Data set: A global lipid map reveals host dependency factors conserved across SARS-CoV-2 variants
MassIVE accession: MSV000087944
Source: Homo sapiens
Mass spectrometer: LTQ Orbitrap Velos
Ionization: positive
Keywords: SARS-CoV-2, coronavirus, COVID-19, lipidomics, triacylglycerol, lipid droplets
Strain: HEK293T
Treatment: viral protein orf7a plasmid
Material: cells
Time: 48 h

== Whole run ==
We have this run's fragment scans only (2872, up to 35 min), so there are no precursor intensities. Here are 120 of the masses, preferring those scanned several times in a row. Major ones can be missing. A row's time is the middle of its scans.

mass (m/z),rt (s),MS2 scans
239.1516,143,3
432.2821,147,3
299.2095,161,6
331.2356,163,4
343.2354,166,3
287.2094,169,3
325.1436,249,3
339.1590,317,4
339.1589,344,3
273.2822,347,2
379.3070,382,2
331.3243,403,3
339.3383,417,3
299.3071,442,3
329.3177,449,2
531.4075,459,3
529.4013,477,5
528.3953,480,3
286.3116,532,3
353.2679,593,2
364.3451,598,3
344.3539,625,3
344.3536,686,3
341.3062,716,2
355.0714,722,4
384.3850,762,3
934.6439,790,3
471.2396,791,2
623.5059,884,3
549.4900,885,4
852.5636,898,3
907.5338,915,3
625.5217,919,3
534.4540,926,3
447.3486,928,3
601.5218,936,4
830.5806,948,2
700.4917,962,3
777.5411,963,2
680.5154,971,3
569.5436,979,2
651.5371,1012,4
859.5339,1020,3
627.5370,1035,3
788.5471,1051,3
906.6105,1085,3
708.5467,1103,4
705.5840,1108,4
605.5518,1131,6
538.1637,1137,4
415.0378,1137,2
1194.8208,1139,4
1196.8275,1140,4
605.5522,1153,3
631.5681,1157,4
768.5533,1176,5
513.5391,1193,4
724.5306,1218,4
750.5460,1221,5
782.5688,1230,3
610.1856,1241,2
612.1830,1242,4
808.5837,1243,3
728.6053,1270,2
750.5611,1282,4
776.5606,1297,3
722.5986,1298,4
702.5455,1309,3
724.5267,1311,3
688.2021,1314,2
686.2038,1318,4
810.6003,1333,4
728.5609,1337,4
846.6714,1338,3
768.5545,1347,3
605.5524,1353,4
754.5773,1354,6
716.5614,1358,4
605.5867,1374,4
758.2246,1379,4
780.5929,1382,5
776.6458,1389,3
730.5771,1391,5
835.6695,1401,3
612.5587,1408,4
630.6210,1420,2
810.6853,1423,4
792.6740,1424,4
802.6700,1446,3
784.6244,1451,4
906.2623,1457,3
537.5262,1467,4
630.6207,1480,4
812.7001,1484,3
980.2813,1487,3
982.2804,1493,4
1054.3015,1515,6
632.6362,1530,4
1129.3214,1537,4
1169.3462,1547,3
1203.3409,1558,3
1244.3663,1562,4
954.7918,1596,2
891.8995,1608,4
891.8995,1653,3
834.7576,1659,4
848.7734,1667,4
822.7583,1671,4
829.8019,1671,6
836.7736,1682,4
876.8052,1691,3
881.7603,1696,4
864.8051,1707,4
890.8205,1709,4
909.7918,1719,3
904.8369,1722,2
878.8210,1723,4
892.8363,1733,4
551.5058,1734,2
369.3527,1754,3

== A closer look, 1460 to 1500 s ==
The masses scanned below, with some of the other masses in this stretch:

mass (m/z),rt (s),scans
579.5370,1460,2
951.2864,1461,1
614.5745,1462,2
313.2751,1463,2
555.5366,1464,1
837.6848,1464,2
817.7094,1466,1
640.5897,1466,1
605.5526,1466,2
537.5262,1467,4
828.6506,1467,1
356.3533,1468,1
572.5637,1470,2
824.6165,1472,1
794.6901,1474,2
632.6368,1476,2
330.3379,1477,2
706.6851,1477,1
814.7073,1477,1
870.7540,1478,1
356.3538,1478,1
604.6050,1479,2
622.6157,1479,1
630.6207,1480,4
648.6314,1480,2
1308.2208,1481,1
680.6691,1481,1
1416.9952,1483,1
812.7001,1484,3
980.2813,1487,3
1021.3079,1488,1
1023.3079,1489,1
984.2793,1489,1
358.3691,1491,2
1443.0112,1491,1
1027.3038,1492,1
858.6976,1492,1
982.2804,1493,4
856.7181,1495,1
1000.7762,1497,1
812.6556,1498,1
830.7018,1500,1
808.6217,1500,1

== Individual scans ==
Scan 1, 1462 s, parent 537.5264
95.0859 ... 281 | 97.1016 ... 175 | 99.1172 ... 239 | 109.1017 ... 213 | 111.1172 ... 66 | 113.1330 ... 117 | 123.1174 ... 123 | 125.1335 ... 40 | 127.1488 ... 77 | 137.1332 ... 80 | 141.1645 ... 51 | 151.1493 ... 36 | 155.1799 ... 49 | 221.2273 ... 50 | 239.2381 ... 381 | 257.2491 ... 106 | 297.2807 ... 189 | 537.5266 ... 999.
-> Tentative formulas, best first: C35H69O3+, score 0.88. Top candidate: [M+H]+ of C35H68O3. Under C35H69O3+: fragments: 297.2807 C19H37O2+, 257.2491 C16H33O2+, 239.2381 C16H31O+, 221.2273 C16H29+, 155.1799 C11H23+, 151.1493 C11H19+, 141.1645 C10H21+, 137.1332 C10H17+, 127.1488 C9H19+, 125.1335 C9H17+, 123.1174 C9H15+, 113.1330 C8H17+, 111.1172 C8H15+, 109.1017 C8H13+, 99.1172 C7H15+, 97.1016 C7H13+, 95.0859 C7H11+. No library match.

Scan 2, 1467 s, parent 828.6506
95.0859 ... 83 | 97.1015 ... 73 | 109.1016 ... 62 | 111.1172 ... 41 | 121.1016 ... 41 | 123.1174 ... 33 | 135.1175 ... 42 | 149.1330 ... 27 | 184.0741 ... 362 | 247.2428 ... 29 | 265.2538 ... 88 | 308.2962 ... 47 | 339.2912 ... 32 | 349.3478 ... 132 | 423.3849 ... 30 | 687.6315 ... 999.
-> Composition C47H91NO8P+; not identified further. Confidence 0.99.
Peaks: 95.0859: C7H11+; 97.1015: C7H13+; 109.1016: C8H13+; 111.1172: C8H15+; 121.1016: C9H13+; 135.1175: C10H15+; 184.0741: C5H15NO4P+; 265.2538: C18H33O+; 308.2962: C20H38NO+; 349.3478: C24H45O+; 687.6315: C45H83O4+

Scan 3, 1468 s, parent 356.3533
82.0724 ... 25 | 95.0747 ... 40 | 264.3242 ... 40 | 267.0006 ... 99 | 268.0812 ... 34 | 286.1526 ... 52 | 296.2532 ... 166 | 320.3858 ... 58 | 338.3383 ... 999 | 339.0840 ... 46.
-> Tentative composition C22H46NO2+.

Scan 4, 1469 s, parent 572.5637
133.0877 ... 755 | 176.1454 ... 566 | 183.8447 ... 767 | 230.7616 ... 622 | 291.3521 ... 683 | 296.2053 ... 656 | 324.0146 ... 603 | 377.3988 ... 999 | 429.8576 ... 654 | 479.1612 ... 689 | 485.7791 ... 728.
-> Tentative composition C35H74NO4+. This scan alone may not settle the call.

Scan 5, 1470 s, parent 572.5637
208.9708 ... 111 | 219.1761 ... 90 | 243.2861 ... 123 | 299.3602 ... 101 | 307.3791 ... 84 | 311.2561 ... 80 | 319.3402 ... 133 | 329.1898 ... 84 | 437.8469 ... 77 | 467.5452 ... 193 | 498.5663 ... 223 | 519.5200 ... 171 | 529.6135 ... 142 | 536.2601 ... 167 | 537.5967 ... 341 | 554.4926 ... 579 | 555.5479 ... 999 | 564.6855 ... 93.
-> Tentative composition C35H74NO4+. This scan alone may not settle the call.

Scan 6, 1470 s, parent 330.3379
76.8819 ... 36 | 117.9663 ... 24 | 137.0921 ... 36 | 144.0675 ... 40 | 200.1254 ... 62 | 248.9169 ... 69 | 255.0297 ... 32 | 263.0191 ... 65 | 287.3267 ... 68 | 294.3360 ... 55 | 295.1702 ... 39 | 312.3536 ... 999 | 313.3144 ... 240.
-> Tentative composition C20H44NO2+. Some main peaks are unassigned, so the spectrum may be mixed.

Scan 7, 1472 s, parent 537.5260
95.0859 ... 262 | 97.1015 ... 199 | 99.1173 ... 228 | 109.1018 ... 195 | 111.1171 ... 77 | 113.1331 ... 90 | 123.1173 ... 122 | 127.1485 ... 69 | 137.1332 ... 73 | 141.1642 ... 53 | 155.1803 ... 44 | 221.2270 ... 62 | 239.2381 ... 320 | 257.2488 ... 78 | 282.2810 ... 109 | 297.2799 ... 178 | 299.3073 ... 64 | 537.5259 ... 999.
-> Tentative formulas, best first: C35H69O3+, score 0.83. Top candidate: [M+H]+ of C35H68O3. Under C35H69O3+: peaks explained: 297.2799 C19H37O2+, 257.2488 C16H33O2+, 239.2381 C16H31O+, 221.2270 C16H29+, 155.1803 C11H23+, 141.1642 C10H21+, 137.1332 C10H17+, 127.1485 C9H19+, 123.1173 C9H15+, 113.1331 C8H17+, 111.1171 C8H15+, 109.1018 C8H13+, 99.1173 C7H15+, 97.1015 C7H13+, 95.0859 C7H11+. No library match.

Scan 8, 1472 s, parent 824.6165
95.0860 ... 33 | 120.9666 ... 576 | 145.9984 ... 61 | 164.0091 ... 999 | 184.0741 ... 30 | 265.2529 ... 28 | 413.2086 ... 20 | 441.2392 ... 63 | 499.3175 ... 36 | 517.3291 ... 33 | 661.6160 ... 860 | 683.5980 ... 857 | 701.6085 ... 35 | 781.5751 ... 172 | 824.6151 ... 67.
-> Likely formula C45H88NO8P ([M+Na]+, ion C45H88NNaO8P+). Confidence 0.97.
Peaks: 145.9984: C2H6NNaO3P+; 164.0091: C2H8NNaO4P+; 441.2392: C21H39NaO6P+; 683.5980: C43H80NaO4+; 781.5751: C43H83NaO8P+ (C2H5N lost); 824.6151: C45H88NNaO8P+ precursor

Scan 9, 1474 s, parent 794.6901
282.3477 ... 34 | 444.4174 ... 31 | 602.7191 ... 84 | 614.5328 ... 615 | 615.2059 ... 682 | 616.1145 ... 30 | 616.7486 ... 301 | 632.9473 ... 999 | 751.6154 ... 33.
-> Tentative composition C48H92NO7+. Some main peaks are unassigned, so the spectrum may be mixed.

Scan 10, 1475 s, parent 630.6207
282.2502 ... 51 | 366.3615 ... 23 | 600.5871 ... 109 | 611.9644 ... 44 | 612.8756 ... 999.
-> Composition C42H80NO2+; not identified further. This scan alone may not settle the call. Some main peaks are unassigned, so the spectrum may be mixed.

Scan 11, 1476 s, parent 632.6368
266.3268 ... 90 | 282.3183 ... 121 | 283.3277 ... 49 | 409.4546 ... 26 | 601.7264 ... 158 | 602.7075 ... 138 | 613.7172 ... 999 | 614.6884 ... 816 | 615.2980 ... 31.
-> Composition C42H82NO2+; not identified further. This scan alone may not settle the call. Some main peaks are unassigned, so the spectrum may be mixed.

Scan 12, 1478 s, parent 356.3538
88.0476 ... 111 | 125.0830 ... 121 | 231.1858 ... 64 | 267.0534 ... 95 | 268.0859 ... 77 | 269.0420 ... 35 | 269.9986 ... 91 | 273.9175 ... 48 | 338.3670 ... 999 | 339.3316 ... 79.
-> Composition C22H46NO2+; not identified further. Some main peaks are unassigned, so the spectrum may be mixed.

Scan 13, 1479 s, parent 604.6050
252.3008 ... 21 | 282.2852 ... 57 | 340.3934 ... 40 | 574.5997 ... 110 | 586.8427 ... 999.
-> Composition C40H78NO2+; not identified further. This scan alone may not settle the call. Some main peaks are unassigned, so the spectrum may be mixed.

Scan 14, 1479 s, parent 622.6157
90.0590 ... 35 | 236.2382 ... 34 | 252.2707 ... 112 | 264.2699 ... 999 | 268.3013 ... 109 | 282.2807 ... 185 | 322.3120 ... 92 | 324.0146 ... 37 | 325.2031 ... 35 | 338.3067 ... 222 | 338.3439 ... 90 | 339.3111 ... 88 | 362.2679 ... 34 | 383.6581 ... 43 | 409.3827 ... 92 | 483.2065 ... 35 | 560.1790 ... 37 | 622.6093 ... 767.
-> ceramide; Cer 18:1;O2/22:0; C40H79NO3; [M+H]+. Double-bond positions are not determined.
Peaks: 252.2707: C17H34N+; 264.2699: C18H34N+; 268.3013: C18H38N+; 282.2807: C18H36NO+; 322.3120: C21H40NO+; 338.3067: C21H40NO2+; 338.3439: C22H44NO+; 622.6093: C40H80NO3+ precursor

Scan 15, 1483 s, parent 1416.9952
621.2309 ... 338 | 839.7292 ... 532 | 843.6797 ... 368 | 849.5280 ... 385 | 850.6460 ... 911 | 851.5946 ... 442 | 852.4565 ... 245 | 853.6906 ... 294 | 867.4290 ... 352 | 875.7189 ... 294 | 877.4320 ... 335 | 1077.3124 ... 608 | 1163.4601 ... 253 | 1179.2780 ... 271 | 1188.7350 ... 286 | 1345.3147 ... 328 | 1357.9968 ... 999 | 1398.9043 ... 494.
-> Tentative composition C77H144NO17P2+. This scan alone may not settle the call.

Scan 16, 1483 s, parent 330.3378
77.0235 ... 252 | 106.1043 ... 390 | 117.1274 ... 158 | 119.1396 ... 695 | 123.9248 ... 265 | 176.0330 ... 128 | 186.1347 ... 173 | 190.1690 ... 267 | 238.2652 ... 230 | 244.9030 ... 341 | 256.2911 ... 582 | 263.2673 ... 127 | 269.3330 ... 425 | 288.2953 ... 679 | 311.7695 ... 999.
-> Tentative composition C20H44NO2+. Some main peaks are unassigned, so the spectrum may be mixed.

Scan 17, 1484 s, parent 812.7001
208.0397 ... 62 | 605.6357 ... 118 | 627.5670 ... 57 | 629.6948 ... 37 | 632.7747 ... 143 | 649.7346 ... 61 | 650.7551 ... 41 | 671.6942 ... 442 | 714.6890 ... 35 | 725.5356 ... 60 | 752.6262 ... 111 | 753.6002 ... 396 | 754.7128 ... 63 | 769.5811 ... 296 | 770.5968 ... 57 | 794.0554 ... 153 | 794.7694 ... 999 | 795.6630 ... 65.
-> Tentative composition C48H94NO8+. This scan alone may not settle the call. Some main peaks are unassigned, so the spectrum may be mixed.

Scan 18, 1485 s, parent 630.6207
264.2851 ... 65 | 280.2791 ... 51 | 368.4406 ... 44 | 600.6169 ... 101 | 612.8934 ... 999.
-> Composition C42H80NO2+; not identified further. This scan alone may not settle the call. Some main peaks are unassigned, so the spectrum may be mixed.

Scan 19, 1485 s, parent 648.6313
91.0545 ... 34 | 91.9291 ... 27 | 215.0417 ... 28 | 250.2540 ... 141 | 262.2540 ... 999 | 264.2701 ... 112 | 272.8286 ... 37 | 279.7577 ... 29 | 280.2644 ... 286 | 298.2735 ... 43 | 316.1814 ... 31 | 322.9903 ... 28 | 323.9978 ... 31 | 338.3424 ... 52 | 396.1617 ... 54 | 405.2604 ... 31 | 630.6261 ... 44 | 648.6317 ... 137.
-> Likely formula C42H81NO3 ([M+H]+, ion C42H82NO3+). Confidence 0.96.
Peaks: 250.2540: C17H32N+; 262.2540: C18H32N+; 264.2701: C18H34N+; 280.2644: C18H34NO+; 338.3424: C22H44NO+; 648.6317: C42H82NO3+ precursor

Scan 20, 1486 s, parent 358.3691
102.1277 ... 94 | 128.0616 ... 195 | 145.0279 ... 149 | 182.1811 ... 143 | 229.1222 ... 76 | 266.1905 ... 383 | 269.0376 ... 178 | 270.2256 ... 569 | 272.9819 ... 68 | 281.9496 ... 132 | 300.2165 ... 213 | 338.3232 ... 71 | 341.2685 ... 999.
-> Composition C22H48NO2+; not identified further. Some main peaks are unassigned, so the spectrum may be mixed.

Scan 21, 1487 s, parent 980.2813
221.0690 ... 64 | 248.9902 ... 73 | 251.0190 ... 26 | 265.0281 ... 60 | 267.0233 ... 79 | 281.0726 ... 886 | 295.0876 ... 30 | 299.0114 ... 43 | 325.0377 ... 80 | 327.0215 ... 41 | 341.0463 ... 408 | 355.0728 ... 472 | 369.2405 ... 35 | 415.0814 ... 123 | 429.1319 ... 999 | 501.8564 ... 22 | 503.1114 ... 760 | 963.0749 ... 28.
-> Reads as siloxane background ion. This scan alone may not settle the call. Confidence 0.93.

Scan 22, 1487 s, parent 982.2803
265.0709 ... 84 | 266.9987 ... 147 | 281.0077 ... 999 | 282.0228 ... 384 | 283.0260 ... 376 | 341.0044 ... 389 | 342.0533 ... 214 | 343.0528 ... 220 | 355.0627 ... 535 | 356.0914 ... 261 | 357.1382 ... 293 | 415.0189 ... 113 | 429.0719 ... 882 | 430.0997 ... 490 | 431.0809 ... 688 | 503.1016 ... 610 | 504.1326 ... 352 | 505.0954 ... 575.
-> Reads as siloxane background ion. This scan alone may not settle the call. Confidence 0.93.

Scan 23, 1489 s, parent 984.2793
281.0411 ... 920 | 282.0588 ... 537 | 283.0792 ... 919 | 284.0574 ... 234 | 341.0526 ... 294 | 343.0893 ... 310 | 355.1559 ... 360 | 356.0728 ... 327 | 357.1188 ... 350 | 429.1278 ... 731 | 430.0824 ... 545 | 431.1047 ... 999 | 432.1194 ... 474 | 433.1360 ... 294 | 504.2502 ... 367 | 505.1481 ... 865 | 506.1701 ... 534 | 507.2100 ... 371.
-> Reads as siloxane background ion. This scan alone may not settle the call. Confidence 0.93.

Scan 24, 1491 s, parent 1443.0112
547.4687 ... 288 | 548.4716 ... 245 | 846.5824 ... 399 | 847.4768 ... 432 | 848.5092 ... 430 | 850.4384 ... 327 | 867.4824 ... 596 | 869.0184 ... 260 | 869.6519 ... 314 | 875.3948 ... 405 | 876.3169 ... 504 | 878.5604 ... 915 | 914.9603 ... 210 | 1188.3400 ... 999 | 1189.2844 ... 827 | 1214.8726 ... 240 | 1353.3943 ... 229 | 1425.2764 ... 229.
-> Tentative composition C79H146NO17P2+. Some main peaks are unassigned, so the spectrum may be mixed.

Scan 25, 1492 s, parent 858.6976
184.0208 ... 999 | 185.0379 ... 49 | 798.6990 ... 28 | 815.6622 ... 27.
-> Tentative composition C49H97NO8P+. This scan alone may not settle the call.

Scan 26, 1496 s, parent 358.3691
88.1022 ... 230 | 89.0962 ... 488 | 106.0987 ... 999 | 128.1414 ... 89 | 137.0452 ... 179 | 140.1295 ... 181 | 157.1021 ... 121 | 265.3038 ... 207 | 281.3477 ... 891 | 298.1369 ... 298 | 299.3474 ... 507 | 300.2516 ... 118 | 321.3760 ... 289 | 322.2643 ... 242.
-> Tentative composition C22H48NO2+.

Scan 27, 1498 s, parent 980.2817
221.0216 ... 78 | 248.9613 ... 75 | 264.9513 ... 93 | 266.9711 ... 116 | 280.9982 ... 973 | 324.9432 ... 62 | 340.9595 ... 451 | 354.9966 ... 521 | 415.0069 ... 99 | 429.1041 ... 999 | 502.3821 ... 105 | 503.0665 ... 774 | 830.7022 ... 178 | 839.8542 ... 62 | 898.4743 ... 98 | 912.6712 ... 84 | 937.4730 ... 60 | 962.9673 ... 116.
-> Reads as siloxane background ion. This scan alone may not settle the call. Confidence 0.93.

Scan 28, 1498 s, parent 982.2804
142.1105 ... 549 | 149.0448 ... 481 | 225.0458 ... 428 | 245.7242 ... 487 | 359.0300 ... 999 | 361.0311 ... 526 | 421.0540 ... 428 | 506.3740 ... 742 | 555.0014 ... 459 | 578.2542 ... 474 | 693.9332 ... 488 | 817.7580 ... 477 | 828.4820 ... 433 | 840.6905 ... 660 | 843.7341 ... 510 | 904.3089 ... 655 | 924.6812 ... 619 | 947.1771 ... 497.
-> Reads as siloxane background ion. This scan alone may not settle the call. Confidence 0.93.

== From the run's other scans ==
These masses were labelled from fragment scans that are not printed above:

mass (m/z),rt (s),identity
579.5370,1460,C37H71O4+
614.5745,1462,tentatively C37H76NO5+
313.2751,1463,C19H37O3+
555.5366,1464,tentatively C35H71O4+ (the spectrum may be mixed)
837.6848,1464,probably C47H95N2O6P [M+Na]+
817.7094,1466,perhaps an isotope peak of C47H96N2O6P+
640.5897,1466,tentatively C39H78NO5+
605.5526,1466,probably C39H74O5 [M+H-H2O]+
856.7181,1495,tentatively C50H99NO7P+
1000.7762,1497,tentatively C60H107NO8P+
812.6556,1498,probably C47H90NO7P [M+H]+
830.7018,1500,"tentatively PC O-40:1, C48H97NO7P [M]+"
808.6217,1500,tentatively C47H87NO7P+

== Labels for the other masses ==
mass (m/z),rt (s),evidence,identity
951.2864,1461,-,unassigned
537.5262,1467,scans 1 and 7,unassigned
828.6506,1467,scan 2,C47H91NO8P+
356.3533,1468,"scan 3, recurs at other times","tentatively C22H46NO2+ (perhaps background, or a peak's tail)"
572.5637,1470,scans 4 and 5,tentatively C35H74NO4+
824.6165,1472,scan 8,probably C45H88NO8P [M+Na]+
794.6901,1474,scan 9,tentatively C48H92NO7+ (the spectrum may be mixed)
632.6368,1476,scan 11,probably C42H82NO2+ (the spectrum may be mixed)
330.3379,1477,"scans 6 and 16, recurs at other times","tentatively C20H44NO2+ (the spectrum may be mixed) (perhaps background, or a peak's tail)"
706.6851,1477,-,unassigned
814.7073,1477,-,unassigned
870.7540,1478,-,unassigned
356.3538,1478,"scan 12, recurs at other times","probably C22H46NO2+ (the spectrum may be mixed) (perhaps background, or a peak's tail)"
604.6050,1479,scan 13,probably C40H78NO2+ (the spectrum may be mixed)
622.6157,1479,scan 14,"Cer 18:1;O2/22:0, C40H79NO3 [M+H]+"
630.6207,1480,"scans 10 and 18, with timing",probably [M+H-H2O]+ of the molecule that gives 648.6314 (C42H81NO3)
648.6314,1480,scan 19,probably C42H81NO3 [M+H]+
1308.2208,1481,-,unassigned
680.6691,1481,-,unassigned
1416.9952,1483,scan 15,tentatively C77H144NO17P2+
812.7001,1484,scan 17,tentatively C48H94NO8+ (the spectrum may be mixed)
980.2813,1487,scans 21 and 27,probably a siloxane background ion
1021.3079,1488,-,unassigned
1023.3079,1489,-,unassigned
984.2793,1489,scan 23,probably a siloxane background ion
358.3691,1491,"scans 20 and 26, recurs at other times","probably C22H48NO2+ (the spectrum may be mixed) (perhaps background, or a peak's tail)"
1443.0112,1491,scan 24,tentatively C79H146NO17P2+ (the spectrum may be mixed)
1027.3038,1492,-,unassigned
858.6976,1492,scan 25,tentatively C49H97NO8P+
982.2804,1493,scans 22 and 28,probably a siloxane background ion

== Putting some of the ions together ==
- At 1480 s, 2 masses probably come from one molecule, C42H81NO3: 648.6314 [M+H]+ and 630.6207 [M+H-H2O]+.